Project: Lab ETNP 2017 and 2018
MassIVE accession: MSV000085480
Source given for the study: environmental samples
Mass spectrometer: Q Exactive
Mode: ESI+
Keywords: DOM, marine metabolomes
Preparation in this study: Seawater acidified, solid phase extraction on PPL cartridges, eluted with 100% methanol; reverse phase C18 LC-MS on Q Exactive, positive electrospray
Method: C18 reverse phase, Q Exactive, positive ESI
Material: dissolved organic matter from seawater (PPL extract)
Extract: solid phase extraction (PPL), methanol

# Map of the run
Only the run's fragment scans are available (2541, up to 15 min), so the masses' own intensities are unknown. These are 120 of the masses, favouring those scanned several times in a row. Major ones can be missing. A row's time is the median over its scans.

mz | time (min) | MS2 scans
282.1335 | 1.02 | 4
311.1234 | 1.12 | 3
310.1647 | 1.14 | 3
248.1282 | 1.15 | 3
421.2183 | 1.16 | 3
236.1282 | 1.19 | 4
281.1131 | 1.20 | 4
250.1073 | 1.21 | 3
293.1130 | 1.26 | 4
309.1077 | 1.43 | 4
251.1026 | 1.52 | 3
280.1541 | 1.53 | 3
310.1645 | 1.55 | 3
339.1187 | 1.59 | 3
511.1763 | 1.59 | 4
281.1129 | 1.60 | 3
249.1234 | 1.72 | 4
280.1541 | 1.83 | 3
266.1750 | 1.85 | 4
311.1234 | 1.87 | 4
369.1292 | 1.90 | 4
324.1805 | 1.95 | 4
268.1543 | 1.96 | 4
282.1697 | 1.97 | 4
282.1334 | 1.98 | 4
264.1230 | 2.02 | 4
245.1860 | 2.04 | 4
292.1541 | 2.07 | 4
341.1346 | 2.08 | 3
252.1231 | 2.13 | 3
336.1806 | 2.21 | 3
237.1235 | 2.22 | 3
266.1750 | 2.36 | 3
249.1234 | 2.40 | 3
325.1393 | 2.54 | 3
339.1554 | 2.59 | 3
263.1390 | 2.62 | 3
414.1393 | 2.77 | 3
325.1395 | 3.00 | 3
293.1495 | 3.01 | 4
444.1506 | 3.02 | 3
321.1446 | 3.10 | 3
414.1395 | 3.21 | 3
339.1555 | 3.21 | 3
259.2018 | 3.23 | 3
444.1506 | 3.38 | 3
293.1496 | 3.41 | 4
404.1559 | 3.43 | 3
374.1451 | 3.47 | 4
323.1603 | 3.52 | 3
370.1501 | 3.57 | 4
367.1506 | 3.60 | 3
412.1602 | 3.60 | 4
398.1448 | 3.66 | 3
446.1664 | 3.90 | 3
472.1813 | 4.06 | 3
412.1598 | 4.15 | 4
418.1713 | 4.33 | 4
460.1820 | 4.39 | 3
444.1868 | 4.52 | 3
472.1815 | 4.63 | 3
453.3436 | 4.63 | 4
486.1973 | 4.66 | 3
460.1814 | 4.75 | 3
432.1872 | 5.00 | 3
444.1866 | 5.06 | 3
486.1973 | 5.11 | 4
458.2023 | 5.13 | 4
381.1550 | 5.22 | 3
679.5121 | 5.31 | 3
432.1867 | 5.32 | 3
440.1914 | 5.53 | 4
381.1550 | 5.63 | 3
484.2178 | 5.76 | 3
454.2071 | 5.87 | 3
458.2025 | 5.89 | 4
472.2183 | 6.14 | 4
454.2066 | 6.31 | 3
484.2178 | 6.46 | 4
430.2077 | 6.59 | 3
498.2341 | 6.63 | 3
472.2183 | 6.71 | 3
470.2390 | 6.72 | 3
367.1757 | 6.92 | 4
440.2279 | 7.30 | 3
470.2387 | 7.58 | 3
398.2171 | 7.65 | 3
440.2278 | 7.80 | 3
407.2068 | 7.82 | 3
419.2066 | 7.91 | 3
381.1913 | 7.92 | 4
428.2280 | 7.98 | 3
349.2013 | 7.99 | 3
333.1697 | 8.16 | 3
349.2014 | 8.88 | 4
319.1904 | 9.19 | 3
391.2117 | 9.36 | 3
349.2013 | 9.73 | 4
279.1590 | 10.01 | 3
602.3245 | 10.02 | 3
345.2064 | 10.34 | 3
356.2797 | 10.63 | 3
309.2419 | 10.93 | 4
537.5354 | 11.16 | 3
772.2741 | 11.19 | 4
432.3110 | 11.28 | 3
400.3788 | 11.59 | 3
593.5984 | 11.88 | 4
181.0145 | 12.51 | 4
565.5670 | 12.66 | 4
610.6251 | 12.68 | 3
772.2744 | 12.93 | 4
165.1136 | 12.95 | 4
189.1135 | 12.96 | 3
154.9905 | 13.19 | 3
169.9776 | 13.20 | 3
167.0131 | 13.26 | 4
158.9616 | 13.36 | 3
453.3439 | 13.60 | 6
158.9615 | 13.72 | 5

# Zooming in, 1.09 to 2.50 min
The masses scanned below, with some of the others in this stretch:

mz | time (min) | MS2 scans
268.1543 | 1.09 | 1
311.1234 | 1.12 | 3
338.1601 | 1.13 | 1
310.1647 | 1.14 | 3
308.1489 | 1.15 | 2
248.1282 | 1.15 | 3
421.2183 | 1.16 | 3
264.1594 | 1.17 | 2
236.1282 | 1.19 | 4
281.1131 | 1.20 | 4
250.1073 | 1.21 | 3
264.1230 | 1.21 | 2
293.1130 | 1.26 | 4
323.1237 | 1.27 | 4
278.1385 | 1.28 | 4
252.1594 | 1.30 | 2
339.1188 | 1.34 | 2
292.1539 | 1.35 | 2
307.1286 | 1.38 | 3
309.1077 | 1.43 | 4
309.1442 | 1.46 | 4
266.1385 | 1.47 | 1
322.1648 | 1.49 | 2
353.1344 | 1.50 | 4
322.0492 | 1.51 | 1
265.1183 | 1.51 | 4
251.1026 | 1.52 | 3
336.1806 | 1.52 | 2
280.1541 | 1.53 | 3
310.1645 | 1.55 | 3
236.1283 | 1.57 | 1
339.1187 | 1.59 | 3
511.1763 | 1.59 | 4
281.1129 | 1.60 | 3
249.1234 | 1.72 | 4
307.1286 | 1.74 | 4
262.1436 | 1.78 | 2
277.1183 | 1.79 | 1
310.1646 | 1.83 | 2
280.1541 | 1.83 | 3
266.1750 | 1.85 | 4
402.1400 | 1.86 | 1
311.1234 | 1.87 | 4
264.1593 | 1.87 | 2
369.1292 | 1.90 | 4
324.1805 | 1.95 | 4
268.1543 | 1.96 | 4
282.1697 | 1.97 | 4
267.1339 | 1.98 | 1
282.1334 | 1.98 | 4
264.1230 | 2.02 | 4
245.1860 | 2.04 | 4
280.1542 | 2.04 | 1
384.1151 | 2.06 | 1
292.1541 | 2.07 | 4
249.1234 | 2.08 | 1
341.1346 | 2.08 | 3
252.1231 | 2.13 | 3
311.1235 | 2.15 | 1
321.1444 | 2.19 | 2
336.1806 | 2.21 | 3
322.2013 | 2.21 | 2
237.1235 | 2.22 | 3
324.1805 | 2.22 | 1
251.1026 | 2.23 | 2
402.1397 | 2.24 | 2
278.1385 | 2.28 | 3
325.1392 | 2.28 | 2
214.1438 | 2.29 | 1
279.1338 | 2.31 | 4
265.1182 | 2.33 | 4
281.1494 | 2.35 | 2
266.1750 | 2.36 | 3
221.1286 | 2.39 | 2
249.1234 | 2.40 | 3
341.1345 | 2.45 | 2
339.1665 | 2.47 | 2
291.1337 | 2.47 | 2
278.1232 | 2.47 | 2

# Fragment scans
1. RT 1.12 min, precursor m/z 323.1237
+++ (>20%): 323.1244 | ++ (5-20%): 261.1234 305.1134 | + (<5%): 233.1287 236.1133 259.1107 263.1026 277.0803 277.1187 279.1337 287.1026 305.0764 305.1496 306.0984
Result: The ion is C15H19N2O6+.
Assigned peaks:
- 323.1244: precursor
- 305.1134: C15H17N2O5+ loss of H2O
- 287.1026: C15H15N2O4+ loss of 2 H2O
- 279.1337: C14H19N2O4+ loss of CO2
- 277.1187: C14H17N2O4+ loss of CH2O2
- 263.1026: C13H15N2O4+ loss of C2H4O2
- 261.1234: C14H17N2O3+ loss of CH2O3
- 233.1287: C13H17N2O2+ loss of C2H2O4

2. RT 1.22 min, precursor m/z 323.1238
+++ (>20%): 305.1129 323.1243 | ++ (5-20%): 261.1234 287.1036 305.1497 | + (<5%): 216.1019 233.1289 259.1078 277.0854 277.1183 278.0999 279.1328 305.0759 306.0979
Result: The ion is C15H19N2O6+.
Assigned peaks:
- 323.1243: precursor
- 306.0979: C15H16NO6+ loss of NH3
- 305.1129: C15H17N2O5+ loss of H2O
- 287.1036: C15H15N2O4+ loss of 2 H2O
- 277.1183: C14H17N2O4+ loss of CH2O2
- 261.1234: C14H17N2O3+ loss of CH2O3
- 259.1078: C14H15N2O3+ loss of CH2O2 + H2O
- 233.1289: C13H17N2O2+ loss of C2H2O4
- 216.1019: C13H14NO2+ loss of C2H5NO4

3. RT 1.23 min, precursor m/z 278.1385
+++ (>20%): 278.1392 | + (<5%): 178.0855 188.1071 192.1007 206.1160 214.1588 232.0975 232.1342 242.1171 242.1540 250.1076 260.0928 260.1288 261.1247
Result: The ion is C15H20NO4+.
Assigned peaks:
- 278.1392: precursor
- 260.1288: C15H18NO3+ loss of H2O
- 250.1076: C13H16NO4+ loss of C2H4
- 242.1171: C15H16NO2+ loss of 2 H2O
- 232.1342: C14H18NO2+ loss of CH2O2
- 232.0975: C13H14NO3+ loss of C2H6O
- 188.1071: C12H14NO+ loss of C3H6O3
- 178.0855: C10H12NO2+ loss of C5H8O2

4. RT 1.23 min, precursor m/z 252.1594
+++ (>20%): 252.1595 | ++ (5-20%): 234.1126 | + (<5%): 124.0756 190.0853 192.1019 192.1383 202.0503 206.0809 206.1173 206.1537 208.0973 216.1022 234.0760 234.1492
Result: Ion formula probably C14H22NO3+.

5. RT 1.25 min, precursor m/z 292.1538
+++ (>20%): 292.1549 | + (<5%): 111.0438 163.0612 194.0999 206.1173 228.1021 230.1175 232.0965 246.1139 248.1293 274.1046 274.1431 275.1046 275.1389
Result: The ion is C16H22NO4+. A better scan would help confirm this.

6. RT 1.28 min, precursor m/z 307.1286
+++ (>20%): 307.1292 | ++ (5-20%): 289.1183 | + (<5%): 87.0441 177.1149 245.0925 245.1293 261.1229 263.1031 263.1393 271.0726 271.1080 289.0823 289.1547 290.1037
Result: The ion is C15H19N2O5+.
Assigned peaks:
- 307.1292: precursor
- 289.1183: C15H17N2O4+ loss of H2O
- 271.1080: C15H15N2O3+ loss of 2 H2O
- 263.1393: C14H19N2O3+ loss of CO2
- 263.1031: C13H15N2O4+ loss of C2H4O
- 261.1229: C14H17N2O3+ loss of CH2O2
- 245.1293: C14H17N2O2+ loss of CH2O3
- 245.0925: C13H13N2O3+ loss of C2H6O2
- 87.0441: C4H7O2+

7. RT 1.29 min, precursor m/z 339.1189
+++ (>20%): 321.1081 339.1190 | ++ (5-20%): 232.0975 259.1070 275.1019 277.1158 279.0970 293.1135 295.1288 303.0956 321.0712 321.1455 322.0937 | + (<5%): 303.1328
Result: Ion C15H19N2O7+, likely [M+H]+ of C15H18N2O7; structure open.
Assigned peaks:
- 339.1190: precursor
- 321.1081: C15H17N2O6+ loss of H2O
- 295.1288: C14H19N2O5+ loss of CO2
- 293.1135: C14H17N2O5+ loss of CH2O2
- 279.0970: C13H15N2O5+ loss of C2H4O2
- 275.1019: C14H15N2O4+ loss of CH2O2 + H2O
- 259.1070: C14H15N2O3+ loss of CH4O4
- 232.0975: C13H14NO3+ loss of C2H5NO4

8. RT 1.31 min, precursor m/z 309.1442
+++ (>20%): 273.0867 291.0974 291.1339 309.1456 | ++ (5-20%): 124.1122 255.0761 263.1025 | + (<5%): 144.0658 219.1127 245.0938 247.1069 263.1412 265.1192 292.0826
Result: The ion is C15H21N2O5+. A better scan would help confirm this.

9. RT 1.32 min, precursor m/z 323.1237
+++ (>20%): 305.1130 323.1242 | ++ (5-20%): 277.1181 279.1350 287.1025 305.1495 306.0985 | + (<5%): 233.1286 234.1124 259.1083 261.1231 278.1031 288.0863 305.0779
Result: The ion is C15H19N2O6+.
Assigned peaks:
- 323.1242: precursor
- 305.1130: C15H17N2O5+ loss of H2O
- 288.0863: C15H14NO5+ loss of H2O + NH3
- 287.1025: C15H15N2O4+ loss of 2 H2O
- 279.1350: C14H19N2O4+ loss of CO2
- 278.1031: C14H16NO5+ loss of CH3NO
- 277.1181: C14H17N2O4+ loss of CH2O2
- 261.1231: C14H17N2O3+ loss of CH2O3
- 259.1083: C14H15N2O3+ loss of CH2O2 + H2O
- 234.1124: C13H16NO3+ loss of C2H3NO3
- 233.1286: C13H17N2O2+ loss of C2H2O4

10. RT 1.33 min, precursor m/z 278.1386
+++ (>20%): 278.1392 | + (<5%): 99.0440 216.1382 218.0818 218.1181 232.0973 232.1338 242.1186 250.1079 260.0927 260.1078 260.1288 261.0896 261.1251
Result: The ion is C15H20NO4+.
Assigned peaks:
- 278.1392: precursor
- 260.1288: C15H18NO3+ loss of H2O
- 250.1079: C13H16NO4+ loss of C2H4
- 232.1338: C14H18NO2+ loss of CH2O2
- 232.0973: C13H14NO3+ loss of C2H6O
- 218.1181: C13H16NO2+ loss of C2H4O2
- 218.0818: C12H12NO3+ loss of C3H8O
- 216.1382: C14H18NO+ loss of CH2O3
- 99.0440: C5H7O2+ loss of C10H13NO2

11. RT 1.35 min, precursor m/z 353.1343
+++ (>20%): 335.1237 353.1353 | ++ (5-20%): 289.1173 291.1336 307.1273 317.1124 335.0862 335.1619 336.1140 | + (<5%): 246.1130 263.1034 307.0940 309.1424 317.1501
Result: Ion formula probably C16H21N2O7+.
Assigned peaks:
- 353.1353: precursor
- 335.1237: C16H19N2O6+ loss of H2O
- 317.1124: C16H17N2O5+ loss of 2 H2O
- 291.1336: C15H19N2O4+ loss of CH2O3
- 289.1173: C15H17N2O4+ loss of CH2O2 + H2O
- 263.1034: C13H15N2O4+ loss of C3H6O3
- 246.1130: C14H16NO3+ loss of C2H5NO4

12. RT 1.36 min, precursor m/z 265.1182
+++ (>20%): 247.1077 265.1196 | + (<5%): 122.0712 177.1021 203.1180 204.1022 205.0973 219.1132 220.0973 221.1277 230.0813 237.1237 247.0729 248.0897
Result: The ion is C13H17N2O4+.
Assigned peaks:
- 265.1196: precursor
- 247.1077: C13H15N2O3+ loss of H2O
- 237.1237: C12H17N2O3+ loss of CO
- 230.0813: C13H12NO3+ loss of H2O + NH3
- 221.1277: C12H17N2O2+ loss of CO2
- 220.0973: C12H14NO3+ loss of CH3NO
- 219.1132: C12H15N2O2+ loss of CH2O2
- 205.0973: C11H13N2O2+ loss of C2H4O2
- 204.1022: C12H14NO2+ loss of CH3NO2
- 203.1180: C12H15N2O+ loss of CH2O3
- 177.1021: C10H13N2O+ loss of C3H4O3

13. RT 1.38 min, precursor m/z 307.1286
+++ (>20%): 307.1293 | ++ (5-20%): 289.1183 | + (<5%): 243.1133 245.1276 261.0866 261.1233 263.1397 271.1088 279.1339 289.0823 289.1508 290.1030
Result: The ion is C15H19N2O5+.
Assigned peaks:
- 307.1293: precursor
- 290.1030: C15H16NO5+ loss of NH3
- 289.1183: C15H17N2O4+ loss of H2O
- 279.1339: C14H19N2O4+ loss of CO
- 263.1397: C14H19N2O3+ loss of CO2
- 261.1233: C14H17N2O3+ loss of CH2O2
- 261.0866: C13H13N2O4+ loss of C2H6O
- 245.1276: C14H17N2O2+ loss of CH2O3
- 243.1133: C14H15N2O2+ loss of CH2O2 + H2O

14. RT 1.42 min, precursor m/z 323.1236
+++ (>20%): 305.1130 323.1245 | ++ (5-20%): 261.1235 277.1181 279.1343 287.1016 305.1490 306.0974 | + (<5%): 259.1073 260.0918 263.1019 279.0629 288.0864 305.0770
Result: The ion is C15H19N2O6+.
Assigned peaks:
- 323.1245: precursor
- 306.0974: C15H16NO6+ loss of NH3
- 305.1130: C15H17N2O5+ loss of H2O
- 288.0864: C15H14NO5+ loss of H2O + NH3
- 287.1016: C15H15N2O4+ loss of 2 H2O
- 279.1343: C14H19N2O4+ loss of CO2
- 277.1181: C14H17N2O4+ loss of CH2O2
- 263.1019: C13H15N2O4+ loss of C2H4O2
- 261.1235: C14H17N2O3+ loss of CH2O3
- 260.0918: C14H14NO4+ loss of CH5NO2
- 259.1073: C14H15N2O3+ loss of CH2O2 + H2O

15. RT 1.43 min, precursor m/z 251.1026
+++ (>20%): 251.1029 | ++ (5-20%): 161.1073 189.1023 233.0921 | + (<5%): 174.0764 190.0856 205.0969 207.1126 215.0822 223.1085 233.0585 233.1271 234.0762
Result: The ion is C12H15N2O4+.
Assigned peaks:
- 251.1029: precursor
- 234.0762: C12H12NO4+ loss of NH3
- 233.0921: C12H13N2O3+ loss of H2O
- 223.1085: C11H15N2O3+ loss of CO
- 215.0822: C12H11N2O2+ loss of 2 H2O
- 207.1126: C11H15N2O2+ loss of CO2
- 205.0969: C11H13N2O2+ loss of CH2O2
- 190.0856: C11H12NO2+ loss of CH3NO2
- 189.1023: C11H13N2O+ loss of CH2O3
- 174.0764: C7H12NO4+ loss of C5H3N
- 161.1073: C10H13N2+ loss of C2H2O4

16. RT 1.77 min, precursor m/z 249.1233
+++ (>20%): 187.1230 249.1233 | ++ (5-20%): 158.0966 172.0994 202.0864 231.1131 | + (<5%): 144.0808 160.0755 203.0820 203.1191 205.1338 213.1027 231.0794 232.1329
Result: The ion is C13H17N2O3+.
Assigned peaks:
- 249.1233: precursor
- 231.1131: C13H15N2O2+ loss of H2O
- 213.1027: C13H13N2O+ loss of 2 H2O
- 205.1338: C12H17N2O+ loss of CO2
- 203.0820: C11H11N2O2+ loss of C2H6O
- 202.0864: C12H12NO2+ loss of CH5NO
- 187.1230: C12H15N2+ loss of CH2O3
- 172.0994: C11H12N2+•
- 160.0755: C10H10NO+ loss of C3H7NO2
- 158.0966: C11H12N+ loss of C2H5NO3
- 144.0808: C10H10N+ loss of C3H7NO3

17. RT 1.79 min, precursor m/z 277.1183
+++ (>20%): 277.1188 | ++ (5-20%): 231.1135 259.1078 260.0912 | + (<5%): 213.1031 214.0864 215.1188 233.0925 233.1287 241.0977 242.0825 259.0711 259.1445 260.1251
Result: The ion is C14H17N2O4+.
Assigned peaks:
- 277.1188: precursor
- 260.0912: C14H14NO4+ loss of NH3
- 259.1078: C14H15N2O3+ loss of H2O
- 241.0977: C14H13N2O2+ loss of 2 H2O
- 233.1287: C13H17N2O2+ loss of CO2
- 233.0925: C12H13N2O3+ loss of C2H4O
- 231.1135: C13H15N2O2+ loss of CH2O2
- 215.1188: C13H15N2O+ loss of CH2O3
- 214.0864: C13H12NO2+ loss of CH5NO2
- 213.1031: C13H13N2O+ loss of CH2O2 + H2O

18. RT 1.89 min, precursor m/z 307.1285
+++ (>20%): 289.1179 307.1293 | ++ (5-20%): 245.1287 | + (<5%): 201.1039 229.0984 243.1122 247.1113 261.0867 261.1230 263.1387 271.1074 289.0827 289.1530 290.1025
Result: The ion is C15H19N2O5+.
Assigned peaks:
- 307.1293: precursor
- 290.1025: C15H16NO5+ loss of NH3
- 289.1179: C15H17N2O4+ loss of H2O
- 271.1074: C15H15N2O3+ loss of 2 H2O
- 263.1387: C14H19N2O3+ loss of CO2
- 261.1230: C14H17N2O3+ loss of CH2O2
- 261.0867: C13H13N2O4+ loss of C2H6O
- 245.1287: C14H17N2O2+ loss of CH2O3
- 243.1122: C14H15N2O2+ loss of CH2O2 + H2O

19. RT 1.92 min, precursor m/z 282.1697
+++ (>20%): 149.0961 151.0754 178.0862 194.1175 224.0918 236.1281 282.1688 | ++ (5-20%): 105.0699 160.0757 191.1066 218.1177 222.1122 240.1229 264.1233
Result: The ion is C15H24NO4+.
Assigned peaks:
- 282.1688: precursor
- 240.1229: C12H18NO4+ loss of C3H6
- 236.1281: C13H18NO3+ loss of C2H6O
- 224.0918: C11H14NO4+ loss of C4H10
- 222.1122: C12H16NO3+ loss of C3H8O
- 218.1177: C13H16NO2+
- 194.1175: C11H16NO2+ loss of C4H8O2
- 191.1066: C12H15O2+ loss of C3H9NO2
- 178.0862: C10H12NO2+ loss of C5H12O2
- 151.0754: C9H11O2+ loss of C6H13NO2
- 149.0961: C10H13O+ loss of C5H11NO3
- 105.0699: C8H9+ loss of C7H15NO4

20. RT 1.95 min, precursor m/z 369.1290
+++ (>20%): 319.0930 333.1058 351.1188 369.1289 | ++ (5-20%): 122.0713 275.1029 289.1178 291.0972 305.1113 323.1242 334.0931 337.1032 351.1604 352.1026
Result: Ion C16H21N2O8+, likely [M+H]+ of C16H20N2O8; structure open.
Assigned peaks:
- 369.1289: precursor
- 352.1026: C16H18NO8+ loss of NH3
- 351.1188: C16H19N2O7+ loss of H2O
- 337.1032: C15H17N2O7+ loss of CH4O
- 334.0931: C16H16NO7+ loss of H2O + NH3
- 323.1242: C15H19N2O6+ loss of CH2O2
- 319.0930: C15H15N2O6+
- 305.1113: C12H19NO8+•
- 291.0972: C14H15N2O5+ loss of C2H6O3
- 289.1178: C15H17N2O4+ loss of CH4O4
- 275.1029: C14H15N2O4+ loss of C2H6O4

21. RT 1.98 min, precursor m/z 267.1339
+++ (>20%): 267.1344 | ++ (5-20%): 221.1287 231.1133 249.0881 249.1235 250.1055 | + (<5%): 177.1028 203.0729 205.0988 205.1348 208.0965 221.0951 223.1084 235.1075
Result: The ion is C13H19N2O4+.
Assigned peaks:
- 267.1344: precursor
- 249.1235: C13H17N2O3+ loss of H2O
- 235.1075: C12H15N2O3+ loss of CH4O
- 231.1133: C13H15N2O2+ loss of 2 H2O
- 223.1084: C11H15N2O3+ loss of C2H4O
- 221.1287: C12H17N2O2+ loss of CH2O2
- 208.0965: C11H14NO3+ loss of C2H5NO
- 177.1028: C10H13N2O+ loss of C3H6O3

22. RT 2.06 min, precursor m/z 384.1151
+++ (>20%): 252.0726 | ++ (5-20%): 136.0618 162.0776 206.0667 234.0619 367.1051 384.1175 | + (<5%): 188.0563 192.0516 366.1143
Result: Tentatively S-N6-succinyladenosine, O=C(O)CC(Nc1ncnc2c1ncn2C1OC(CO)C(O)C1O)C(=O)O (C14H17N5O8, [M+H]+). Class: Purine nucleosides.
Chance of each structure for C14H17N5O8 [M+H]+:
- S-N6-succinyladenosine, O=C(O)CC(Nc1ncnc2c1ncn2C1OC(CO)C(O)C1O)C(=O)O: 61%
- none of these: 39%
Assigned peaks:
- 384.1175: precursor
- 252.0726: C9H10N5O4+ loss of C5H8O4
- 234.0619: C9H8N5O3+ loss of C5H10O5
- 192.0516: C7H6N5O2+ loss of C7H12O6
- 162.0776: C7H8N5+
- 136.0618: C5H6N5+

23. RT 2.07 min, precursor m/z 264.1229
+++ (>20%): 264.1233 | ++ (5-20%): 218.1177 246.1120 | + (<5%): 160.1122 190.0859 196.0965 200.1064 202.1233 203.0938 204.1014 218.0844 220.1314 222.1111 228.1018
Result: The ion is C14H18NO4+.
Assigned peaks:
- 264.1233: precursor
- 246.1120: C14H16NO3+ loss of H2O
- 228.1018: C14H14NO2+ loss of 2 H2O
- 218.1177: C13H16NO2+ loss of CH2O2
- 204.1014: C12H14NO2+ loss of C2H4O2
- 202.1233: C13H16NO+ loss of CH2O3
- 200.1064: C13H14NO+ loss of CH2O2 + H2O
- 196.0965: C10H14NO3+ loss of C4H4O
- 190.0859: C11H12NO2+ loss of C3H6O2
- 160.1122: C11H14N+ loss of C3H4O4

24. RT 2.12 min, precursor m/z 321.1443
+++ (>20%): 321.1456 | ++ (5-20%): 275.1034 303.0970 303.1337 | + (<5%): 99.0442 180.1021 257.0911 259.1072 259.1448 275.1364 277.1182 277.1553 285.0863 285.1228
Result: The ion is C16H21N2O5+.
Assigned peaks:
- 321.1456: precursor
- 303.1337: C16H19N2O4+ loss of H2O
- 285.1228: C16H17N2O3+ loss of 2 H2O
- 277.1553: C15H21N2O3+ loss of CO2
- 277.1182: C14H17N2O4+ loss of C2H4O
- 275.1034: C14H15N2O4+ loss of C2H6O
- 259.1448: C15H19N2O2+ loss of CH2O3
- 259.1072: C14H15N2O3+ loss of C2H6O2
- 257.0911: C14H13N2O3+
- 180.1021: C10H14NO2+ loss of C6H7NO3
- 99.0442: C5H7O2+

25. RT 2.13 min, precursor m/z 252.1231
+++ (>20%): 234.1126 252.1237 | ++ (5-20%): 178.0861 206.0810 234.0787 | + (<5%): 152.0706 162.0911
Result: Ion C13H18NO4+, likely [M+H]+ of C13H17NO4; structure open.
Assigned peaks:
- 252.1237: precursor
- 234.1126: C13H16NO3+ loss of H2O
- 206.0810: C11H12NO3+ loss of C2H6O
- 178.0861: C10H12NO2+ loss of C3H6O2
- 162.0911: C10H12NO+ loss of C3H6O3
- 152.0706: C8H10NO2+ loss of C5H8O2

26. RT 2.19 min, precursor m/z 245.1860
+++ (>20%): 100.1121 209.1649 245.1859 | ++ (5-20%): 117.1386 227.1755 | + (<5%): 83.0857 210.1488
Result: Ion C12H25N2O3+, likely [M+H]+ of C12H24N2O3; structure open.
Chance of each structure for C12H24N2O3 [M+H]+:
- 6-(6-aminohexylamino)-6-oxohexanoic acid, NCCCCCCNC(=O)CCCCC(=O)O (in silico): 22%
- none of these: 78%
Assigned peaks:
- 245.1859: precursor
- 227.1755: C12H23N2O2+ loss of H2O
- 210.1488: C12H20NO2+ loss of H2O + NH3
- 209.1649: C12H21N2O+ loss of 2 H2O
- 117.1386: C6H17N2+ loss of C6H8O3
- 100.1121: C6H14N+ loss of C6H11NO3
- 83.0857: C6H11+ loss of C6H14N2O3

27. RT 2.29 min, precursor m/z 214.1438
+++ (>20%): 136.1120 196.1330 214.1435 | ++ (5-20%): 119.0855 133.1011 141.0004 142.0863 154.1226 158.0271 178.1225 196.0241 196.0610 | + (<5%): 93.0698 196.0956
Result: The ion is C11H20NO3+.
Assigned peaks:
- 214.1435: precursor
- 196.1330: C11H18NO2+ loss of H2O
- 178.1225: C11H16NO+ loss of 2 H2O
- 154.1226: C9H16NO+ loss of C2H4O2
- 142.0863: C7H12NO2+ loss of C4H8O
- 136.1120: C9H14N+ loss of C2H6O3
- 133.1011: C10H13+
- 119.0855: C9H11+
- 93.0698: C7H9+ loss of C4H11NO3

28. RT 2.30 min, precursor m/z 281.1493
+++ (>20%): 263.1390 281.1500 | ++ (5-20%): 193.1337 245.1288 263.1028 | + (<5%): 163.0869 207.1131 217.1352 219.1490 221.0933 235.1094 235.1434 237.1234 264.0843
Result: The ion is C14H21N2O4+.
Assigned peaks:
- 281.1500: precursor
- 263.1390: C14H19N2O3+ loss of H2O
- 245.1288: C14H17N2O2+ loss of 2 H2O
- 237.1234: C12H17N2O3+ loss of C2H4O
- 235.1434: C13H19N2O2+ loss of CH2O2
- 219.1490: C13H19N2O+ loss of CH2O3
- 207.1131: C11H15N2O2+ loss of C3H6O2
- 193.1337: C11H17N2O+ loss of C3H4O3
- 163.0869: C9H11N2O+ loss of C5H10O3

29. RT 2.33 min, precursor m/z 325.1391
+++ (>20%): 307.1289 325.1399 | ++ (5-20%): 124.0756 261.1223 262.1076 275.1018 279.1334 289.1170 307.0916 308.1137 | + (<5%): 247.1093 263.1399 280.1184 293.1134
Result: The ion is C15H21N2O6+.
Assigned peaks:
- 325.1399: precursor
- 308.1137: C15H18NO6+ loss of NH3
- 307.1289: C15H19N2O5+ loss of H2O
- 293.1134: C14H17N2O5+ loss of CH4O
- 280.1184: C14H18NO5+ loss of CH3NO
- 279.1334: C14H19N2O4+ loss of CH2O2
- 275.1018: C14H15N2O4+
- 263.1399: C14H19N2O3+ loss of CH2O3
- 262.1076: C14H16NO4+ loss of CH5NO2
- 124.0756: C7H10NO+

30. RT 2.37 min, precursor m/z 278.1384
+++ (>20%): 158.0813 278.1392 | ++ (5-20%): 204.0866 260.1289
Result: The ion is C15H20NO4+.
Assigned peaks:
- 278.1392: precursor
- 260.1289: C15H18NO3+ loss of H2O
- 158.0813: C7H12NO3+ loss of C8H8O

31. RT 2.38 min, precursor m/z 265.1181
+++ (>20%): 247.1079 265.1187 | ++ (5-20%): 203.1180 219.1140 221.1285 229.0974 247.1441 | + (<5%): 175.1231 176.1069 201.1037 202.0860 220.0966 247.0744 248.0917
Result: The ion is C13H17N2O4+.
Assigned peaks:
- 265.1187: precursor
- 248.0917: C13H14NO4+ loss of NH3
- 247.1079: C13H15N2O3+ loss of H2O
- 229.0974: C13H13N2O2+ loss of 2 H2O
- 221.1285: C12H17N2O2+ loss of CO2
- 220.0966: C12H14NO3+ loss of CH3NO
- 203.1180: C12H15N2O+ loss of CH2O3
- 202.0860: C12H12NO2+ loss of CH5NO2
- 176.1069: C11H14NO+ loss of C2H3NO3
- 175.1231: C11H15N2+ loss of C2H2O4

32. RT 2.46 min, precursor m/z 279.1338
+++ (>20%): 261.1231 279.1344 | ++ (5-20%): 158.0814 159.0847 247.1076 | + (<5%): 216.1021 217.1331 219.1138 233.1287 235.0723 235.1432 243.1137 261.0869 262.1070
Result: The ion is C14H19N2O4+. Possibly formed in the source.
Assigned peaks:
- 279.1344: precursor
- 262.1070: C14H16NO4+ loss of NH3
- 261.1231: C14H17N2O3+ loss of H2O
- 247.1076: C13H15N2O3+ loss of CH4O
- 243.1137: C14H15N2O2+ loss of 2 H2O
- 235.1432: C13H19N2O2+ loss of CO2
- 235.0723: C11H11N2O4+ loss of C3H8
- 233.1287: C13H17N2O2+ loss of CH2O2
- 219.1138: C12H15N2O2+ loss of C2H4O2
- 217.1331: C13H17N2O+ loss of CH2O3
- 216.1021: C13H14NO2+ loss of CH5NO2
- 158.0814: C7H12NO3+ loss of C7H7NO

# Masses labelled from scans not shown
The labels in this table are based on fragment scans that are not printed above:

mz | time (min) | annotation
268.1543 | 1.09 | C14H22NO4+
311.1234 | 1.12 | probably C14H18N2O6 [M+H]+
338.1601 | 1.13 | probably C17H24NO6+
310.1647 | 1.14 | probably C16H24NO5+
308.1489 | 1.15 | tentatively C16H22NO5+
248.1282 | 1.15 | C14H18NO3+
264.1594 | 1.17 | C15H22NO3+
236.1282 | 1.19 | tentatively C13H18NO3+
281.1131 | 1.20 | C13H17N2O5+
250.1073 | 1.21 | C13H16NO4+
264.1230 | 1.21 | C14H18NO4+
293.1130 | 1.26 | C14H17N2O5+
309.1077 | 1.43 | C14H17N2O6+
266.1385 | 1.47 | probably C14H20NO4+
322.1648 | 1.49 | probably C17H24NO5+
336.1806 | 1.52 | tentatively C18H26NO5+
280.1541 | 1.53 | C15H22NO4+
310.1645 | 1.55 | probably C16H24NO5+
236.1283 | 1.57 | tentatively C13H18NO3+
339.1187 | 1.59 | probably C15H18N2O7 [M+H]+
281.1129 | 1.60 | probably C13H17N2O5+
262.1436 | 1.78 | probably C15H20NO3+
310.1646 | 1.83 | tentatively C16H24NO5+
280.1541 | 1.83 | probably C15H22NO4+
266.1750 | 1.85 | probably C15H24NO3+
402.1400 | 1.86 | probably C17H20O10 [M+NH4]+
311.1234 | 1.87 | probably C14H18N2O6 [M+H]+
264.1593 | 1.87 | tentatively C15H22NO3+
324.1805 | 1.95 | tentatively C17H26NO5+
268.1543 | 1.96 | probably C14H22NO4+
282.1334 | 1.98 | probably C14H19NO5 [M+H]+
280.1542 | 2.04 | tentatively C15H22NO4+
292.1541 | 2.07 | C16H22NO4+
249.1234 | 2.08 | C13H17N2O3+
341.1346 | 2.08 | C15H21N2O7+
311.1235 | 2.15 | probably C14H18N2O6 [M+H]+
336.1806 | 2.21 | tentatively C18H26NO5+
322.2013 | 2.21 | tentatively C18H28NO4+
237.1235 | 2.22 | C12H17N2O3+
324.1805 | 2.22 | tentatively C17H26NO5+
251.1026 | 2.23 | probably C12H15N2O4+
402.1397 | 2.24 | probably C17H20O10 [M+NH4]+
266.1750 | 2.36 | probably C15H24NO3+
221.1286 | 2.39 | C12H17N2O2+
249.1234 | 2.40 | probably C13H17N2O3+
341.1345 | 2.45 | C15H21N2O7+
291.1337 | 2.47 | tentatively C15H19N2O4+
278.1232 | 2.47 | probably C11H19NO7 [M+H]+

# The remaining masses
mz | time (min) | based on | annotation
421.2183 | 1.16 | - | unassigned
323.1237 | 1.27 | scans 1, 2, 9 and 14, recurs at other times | C15H19N2O6+ (perhaps background, or a peak's tail)
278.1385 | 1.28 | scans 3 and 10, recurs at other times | C15H20NO4+ (perhaps background, or a peak's tail)
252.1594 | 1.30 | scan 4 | tentatively C14H22NO3+
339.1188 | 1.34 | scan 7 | probably C15H18N2O7 [M+H]+
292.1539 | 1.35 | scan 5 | probably C16H22NO4+
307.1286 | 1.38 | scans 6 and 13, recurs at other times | C15H19N2O5+ (perhaps background, or a peak's tail)
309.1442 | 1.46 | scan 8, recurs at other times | probably C15H21N2O5+ (perhaps background, or a peak's tail)
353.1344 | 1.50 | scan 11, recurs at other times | tentatively C16H21N2O7+ (perhaps background, or a peak's tail)
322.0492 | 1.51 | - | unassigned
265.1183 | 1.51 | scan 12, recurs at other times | C13H17N2O4+ (perhaps background, or a peak's tail)
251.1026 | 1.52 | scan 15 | C12H15N2O4+
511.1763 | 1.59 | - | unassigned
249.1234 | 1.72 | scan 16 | C13H17N2O3+
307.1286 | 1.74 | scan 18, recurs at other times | C15H19N2O5+ (perhaps background, or a peak's tail)
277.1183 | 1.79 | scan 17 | C14H17N2O4+
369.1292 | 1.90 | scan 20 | probably C16H20N2O8 [M+H]+
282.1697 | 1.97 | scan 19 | C15H24NO4+
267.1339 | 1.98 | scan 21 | C13H19N2O4+
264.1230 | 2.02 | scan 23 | C14H18NO4+
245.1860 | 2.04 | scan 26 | probably C12H24N2O3 [M+H]+
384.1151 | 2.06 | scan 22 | tentatively S-N6-succinyladenosine, C14H17N5O8 [M+H]+
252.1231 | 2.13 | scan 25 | probably C13H17NO4 [M+H]+
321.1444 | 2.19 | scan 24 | C16H21N2O5+
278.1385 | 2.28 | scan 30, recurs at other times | C15H20NO4+ (perhaps background, or a peak's tail)
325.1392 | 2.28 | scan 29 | C15H21N2O6+
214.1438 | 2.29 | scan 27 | C11H20NO3+
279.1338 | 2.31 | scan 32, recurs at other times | C14H19N2O4+ (perhaps background, or a peak's tail)
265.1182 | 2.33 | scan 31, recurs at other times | C13H17N2O4+ (perhaps background, or a peak's tail)
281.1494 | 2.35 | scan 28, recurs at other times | C14H21N2O4+ (perhaps background, or a peak's tail)
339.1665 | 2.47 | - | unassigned